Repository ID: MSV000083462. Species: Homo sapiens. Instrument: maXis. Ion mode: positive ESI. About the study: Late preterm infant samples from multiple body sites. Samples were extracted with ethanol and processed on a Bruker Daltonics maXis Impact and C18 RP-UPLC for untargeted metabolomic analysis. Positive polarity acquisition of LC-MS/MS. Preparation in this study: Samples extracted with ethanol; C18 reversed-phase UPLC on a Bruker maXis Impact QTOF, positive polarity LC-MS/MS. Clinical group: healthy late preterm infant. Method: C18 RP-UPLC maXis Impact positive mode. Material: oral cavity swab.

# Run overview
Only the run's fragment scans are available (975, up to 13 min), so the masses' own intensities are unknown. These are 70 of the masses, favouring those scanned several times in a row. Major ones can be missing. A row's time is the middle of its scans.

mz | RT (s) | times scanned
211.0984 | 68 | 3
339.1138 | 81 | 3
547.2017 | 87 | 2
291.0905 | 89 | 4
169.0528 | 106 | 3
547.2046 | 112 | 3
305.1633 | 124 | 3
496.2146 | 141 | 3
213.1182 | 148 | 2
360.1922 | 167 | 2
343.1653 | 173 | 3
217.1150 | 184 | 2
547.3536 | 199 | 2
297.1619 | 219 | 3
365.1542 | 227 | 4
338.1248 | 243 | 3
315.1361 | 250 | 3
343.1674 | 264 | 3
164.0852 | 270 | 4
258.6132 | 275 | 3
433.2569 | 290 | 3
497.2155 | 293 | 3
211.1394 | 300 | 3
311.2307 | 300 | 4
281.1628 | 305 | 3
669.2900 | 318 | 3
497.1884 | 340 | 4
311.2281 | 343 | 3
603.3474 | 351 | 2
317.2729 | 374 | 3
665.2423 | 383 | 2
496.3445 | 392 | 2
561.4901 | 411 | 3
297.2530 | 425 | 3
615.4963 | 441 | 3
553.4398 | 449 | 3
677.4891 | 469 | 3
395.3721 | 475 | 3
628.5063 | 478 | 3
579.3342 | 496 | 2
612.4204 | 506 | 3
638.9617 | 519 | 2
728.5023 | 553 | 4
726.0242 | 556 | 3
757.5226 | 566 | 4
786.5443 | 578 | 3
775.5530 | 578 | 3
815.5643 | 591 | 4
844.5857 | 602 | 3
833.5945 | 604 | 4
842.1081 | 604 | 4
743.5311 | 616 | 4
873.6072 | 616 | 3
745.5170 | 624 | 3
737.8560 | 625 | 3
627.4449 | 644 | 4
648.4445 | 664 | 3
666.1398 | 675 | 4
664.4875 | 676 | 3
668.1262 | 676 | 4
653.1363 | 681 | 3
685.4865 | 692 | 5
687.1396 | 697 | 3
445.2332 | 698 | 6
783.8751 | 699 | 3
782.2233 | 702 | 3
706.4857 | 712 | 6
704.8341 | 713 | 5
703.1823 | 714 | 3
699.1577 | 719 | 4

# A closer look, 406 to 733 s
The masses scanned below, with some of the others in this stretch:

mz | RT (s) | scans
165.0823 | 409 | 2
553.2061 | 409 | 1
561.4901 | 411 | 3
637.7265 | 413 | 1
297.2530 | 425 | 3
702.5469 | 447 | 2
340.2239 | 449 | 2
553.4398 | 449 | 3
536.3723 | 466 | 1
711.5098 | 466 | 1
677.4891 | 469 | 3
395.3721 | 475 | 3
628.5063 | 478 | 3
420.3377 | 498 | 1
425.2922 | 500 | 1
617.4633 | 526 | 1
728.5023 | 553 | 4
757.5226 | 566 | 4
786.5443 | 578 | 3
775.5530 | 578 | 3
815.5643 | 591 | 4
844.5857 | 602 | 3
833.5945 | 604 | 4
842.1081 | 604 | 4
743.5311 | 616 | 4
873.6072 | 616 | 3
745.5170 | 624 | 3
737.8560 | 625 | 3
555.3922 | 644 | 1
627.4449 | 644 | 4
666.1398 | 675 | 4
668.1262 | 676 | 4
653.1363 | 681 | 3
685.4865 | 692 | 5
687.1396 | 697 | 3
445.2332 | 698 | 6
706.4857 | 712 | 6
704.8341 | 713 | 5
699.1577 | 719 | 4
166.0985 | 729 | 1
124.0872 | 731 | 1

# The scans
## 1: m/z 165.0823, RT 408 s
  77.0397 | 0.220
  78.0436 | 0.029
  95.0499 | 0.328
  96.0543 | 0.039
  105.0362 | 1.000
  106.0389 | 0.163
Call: Best ion formula, uncertain: C10H11O2+. The selected precursor is its M+2 isotope peak.

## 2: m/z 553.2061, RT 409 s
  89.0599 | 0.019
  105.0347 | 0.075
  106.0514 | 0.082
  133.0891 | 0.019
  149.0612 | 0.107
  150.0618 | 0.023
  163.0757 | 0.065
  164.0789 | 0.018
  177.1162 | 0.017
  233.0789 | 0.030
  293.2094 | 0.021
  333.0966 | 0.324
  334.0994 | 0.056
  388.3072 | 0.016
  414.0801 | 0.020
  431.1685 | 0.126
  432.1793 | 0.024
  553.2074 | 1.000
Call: Likely formula C28H34O10 ([M+Na]+, ion C28H34NaO10+).
Peak assignments:
89.0599 C4H9O2+
105.0347 C7H5O+
149.0612 C9H9O2+
163.0757 C10H11O2+
553.2074 C28H34NaO10+ precursor
Ranked candidates for C28H34O10 [M+Na]+:
bis[2-(2-benzoyloxyethoxy)ethyl] hexanedioate, O=C(CCCCC(=O)OCCOCCOC(=O)c1ccccc1)OCCOCCOC(=O)c1ccccc1, p=7%
O=C(CCC(=O)OCCOCCOC(=O)c1ccccc1)OCCCOCCCOC(=O)c1ccccc1 (in silico), p=4%
none of these, p=89%

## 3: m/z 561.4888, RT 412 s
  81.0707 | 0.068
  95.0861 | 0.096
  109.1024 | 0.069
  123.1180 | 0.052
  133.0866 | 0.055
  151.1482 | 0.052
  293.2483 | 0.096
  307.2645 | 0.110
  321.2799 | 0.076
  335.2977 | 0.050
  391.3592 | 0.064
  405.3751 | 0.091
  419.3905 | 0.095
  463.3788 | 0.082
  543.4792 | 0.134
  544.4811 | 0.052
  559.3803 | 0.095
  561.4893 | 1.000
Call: The ion is C36H65O4+. Likely class: Fatty Acyls.
Peak assignments:
81.0707 C6H9+
95.0861 C7H11+
109.1024 C8H13+
123.1180 C9H15+
151.1482 C11H19+
293.2483 C19H33O2+
307.2645 C20H35O2+
321.2799 C21H37O2+
335.2977 C22H39O2+
391.3592 C26H47O2+
405.3751 C27H49O2+
419.3905 C28H51O2+
463.3788 C29H51O4+
543.4792 C36H63O3+
561.4893 C36H65O4+ precursor

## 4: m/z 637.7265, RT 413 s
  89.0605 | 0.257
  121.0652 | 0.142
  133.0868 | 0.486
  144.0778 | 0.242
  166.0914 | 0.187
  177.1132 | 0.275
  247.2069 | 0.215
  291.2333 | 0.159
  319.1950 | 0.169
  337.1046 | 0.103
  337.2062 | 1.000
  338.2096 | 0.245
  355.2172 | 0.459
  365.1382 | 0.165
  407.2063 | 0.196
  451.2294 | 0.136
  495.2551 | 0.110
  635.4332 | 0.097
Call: Small ions: 89.0605 C4H9O2+. Possible markers: 89.0605 (polyethylene glycol unit). Formula: undetermined. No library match.

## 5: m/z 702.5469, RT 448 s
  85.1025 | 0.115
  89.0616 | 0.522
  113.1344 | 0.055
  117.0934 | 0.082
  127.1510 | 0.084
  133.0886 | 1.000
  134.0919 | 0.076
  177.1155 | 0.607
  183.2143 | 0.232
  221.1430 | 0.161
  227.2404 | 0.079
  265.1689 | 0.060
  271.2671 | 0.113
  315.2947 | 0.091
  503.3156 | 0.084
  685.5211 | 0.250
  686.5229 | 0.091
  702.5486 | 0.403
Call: The ion is C35H76NO12+. Likely class: Organooxygen compounds.
Peak assignments:
85.1025 C6H13+
89.0616 C4H9O2+
113.1344 C8H17+

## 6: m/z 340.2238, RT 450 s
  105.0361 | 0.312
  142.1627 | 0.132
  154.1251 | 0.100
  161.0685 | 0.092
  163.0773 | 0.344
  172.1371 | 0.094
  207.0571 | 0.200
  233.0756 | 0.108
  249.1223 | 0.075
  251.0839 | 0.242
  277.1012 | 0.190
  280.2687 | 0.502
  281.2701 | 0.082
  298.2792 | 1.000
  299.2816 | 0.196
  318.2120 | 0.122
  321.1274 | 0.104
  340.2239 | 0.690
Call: Formula: undetermined. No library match.

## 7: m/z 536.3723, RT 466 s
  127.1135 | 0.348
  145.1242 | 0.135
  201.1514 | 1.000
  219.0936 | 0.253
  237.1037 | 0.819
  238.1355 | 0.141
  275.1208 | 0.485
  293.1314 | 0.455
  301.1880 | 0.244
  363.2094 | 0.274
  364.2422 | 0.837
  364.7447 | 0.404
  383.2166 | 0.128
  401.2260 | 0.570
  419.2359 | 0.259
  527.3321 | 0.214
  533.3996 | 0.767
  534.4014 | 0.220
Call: Small ions: 145.1242 C8H17O2+, 127.1135 C8H15O+. Formula: undetermined. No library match.

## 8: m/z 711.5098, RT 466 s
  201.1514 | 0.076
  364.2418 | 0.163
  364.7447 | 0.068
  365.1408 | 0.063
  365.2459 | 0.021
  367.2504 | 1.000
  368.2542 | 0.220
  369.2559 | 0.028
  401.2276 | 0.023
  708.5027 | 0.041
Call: The ion is C38H72NaO10+. Likely class: Glycerolipids.

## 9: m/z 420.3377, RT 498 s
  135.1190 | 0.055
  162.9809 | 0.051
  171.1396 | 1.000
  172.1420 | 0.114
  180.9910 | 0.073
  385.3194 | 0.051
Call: Best ion formula, uncertain: C22H46NO6+. A better scan would help confirm this.
Peak assignments:
171.1396 C10H19O2+
Ranked candidates for C22H42O6 [M+NH4]+:
Triethylene glycol bis(2-ethylhexanoate), CCCCC(CC)C(=O)OCCOCCOCCOC(=O)C(CC)CCCC, p=41%
none of these, p=59%

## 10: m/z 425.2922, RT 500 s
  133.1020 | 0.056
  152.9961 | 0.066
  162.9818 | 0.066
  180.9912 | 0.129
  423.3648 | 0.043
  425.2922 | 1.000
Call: Best ion formula, uncertain: C22H42NaO6+. This ion alone may not settle the call.

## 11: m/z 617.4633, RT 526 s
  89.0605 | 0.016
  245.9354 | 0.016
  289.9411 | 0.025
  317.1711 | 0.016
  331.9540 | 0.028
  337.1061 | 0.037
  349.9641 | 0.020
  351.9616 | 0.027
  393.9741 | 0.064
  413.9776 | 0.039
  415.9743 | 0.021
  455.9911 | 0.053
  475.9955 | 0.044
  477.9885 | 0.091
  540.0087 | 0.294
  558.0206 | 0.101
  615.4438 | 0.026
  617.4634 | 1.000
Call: Small ions: 89.0605 C4H9O2+. Formula: undetermined. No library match.

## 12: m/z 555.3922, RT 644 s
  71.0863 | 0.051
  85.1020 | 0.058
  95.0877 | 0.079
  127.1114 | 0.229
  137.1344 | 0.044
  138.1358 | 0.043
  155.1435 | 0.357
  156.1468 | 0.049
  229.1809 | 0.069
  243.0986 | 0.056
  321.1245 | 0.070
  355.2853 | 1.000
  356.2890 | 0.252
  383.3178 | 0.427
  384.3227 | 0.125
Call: Small ions: 85.1020 C6H13+, 71.0863 C5H11+. Tentative formulas, best first: C31H55O8+, score 0.22. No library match.

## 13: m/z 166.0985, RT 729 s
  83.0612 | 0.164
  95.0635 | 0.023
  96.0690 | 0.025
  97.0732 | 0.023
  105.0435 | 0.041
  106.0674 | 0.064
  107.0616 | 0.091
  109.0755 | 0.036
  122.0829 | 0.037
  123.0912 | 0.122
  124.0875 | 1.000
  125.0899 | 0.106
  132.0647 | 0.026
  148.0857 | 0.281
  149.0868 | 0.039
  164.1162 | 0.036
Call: Likely formula C8H11N3O ([M+H]+, ion C8H12N3O+). Likely class: Organonitrogen compounds.
Peak assignments:
83.0612 C4H7N2+
105.0435 C6H5N2+
107.0616 C6H7N2+
123.0912 C7H11N2+
124.0875 C6H10N3+
148.0857 C8H10N3+
Ranked candidates for C8H11N3O [M+H]+:
N-(4,6-dimethylpyrimidin-2-yl)acetamide, CC(=O)Nc1nc(C)cc(C)n1, p=5%
N-(2,5-dimethylpyrimidin-4-yl)acetamide, CC(=O)Nc1nc(C)ncc1C (in silico), p=5%
none of these, p=90%

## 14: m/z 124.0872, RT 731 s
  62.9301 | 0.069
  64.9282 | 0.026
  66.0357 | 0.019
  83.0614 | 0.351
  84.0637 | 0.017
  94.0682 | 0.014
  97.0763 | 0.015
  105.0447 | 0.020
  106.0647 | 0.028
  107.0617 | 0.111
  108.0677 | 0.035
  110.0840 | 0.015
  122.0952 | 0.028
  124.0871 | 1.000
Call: The ion is C6H10N3+. Likely class: Diazines.
Peak assignments:
66.0357 C4H4N+
83.0614 C4H7N2+
97.0763 C5H9N2+
107.0617 C6H7N2+
124.0871 C6H10N3+ precursor

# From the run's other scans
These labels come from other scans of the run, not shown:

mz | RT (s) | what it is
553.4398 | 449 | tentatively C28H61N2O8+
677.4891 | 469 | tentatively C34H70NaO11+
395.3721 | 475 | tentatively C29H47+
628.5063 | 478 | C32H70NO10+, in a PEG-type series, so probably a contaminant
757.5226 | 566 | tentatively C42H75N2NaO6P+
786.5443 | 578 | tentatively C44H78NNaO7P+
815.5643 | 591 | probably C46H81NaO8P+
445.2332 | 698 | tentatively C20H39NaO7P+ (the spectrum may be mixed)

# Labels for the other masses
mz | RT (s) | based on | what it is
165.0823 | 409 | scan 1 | perhaps an isotope peak of C10H11O2+
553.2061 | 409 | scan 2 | probably C28H34O10 [M+Na]+
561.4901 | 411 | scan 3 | C36H65O4+
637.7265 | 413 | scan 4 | unlabelled
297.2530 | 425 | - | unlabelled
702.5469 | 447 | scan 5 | C35H76NO12+
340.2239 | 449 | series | likely an ethoxylated polymer, one of a series with steps of C2H4O
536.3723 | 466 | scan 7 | unlabelled
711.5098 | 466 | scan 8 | C38H72NaO10+
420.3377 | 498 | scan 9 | tentatively C22H46NO6+
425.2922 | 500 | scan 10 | tentatively C22H42NaO6+
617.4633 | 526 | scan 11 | unlabelled
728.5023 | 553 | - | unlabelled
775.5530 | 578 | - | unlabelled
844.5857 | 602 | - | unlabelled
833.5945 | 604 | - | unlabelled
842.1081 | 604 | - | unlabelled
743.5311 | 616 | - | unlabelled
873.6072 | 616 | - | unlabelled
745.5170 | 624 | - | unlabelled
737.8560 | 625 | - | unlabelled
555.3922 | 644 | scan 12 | unlabelled
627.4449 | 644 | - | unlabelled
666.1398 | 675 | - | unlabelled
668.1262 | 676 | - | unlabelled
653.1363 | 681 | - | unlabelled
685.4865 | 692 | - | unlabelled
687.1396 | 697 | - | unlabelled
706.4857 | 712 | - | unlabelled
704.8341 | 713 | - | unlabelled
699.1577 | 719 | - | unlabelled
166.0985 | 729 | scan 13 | probably C8H11N3O [M+H]+
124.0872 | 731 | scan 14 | C6H10N3+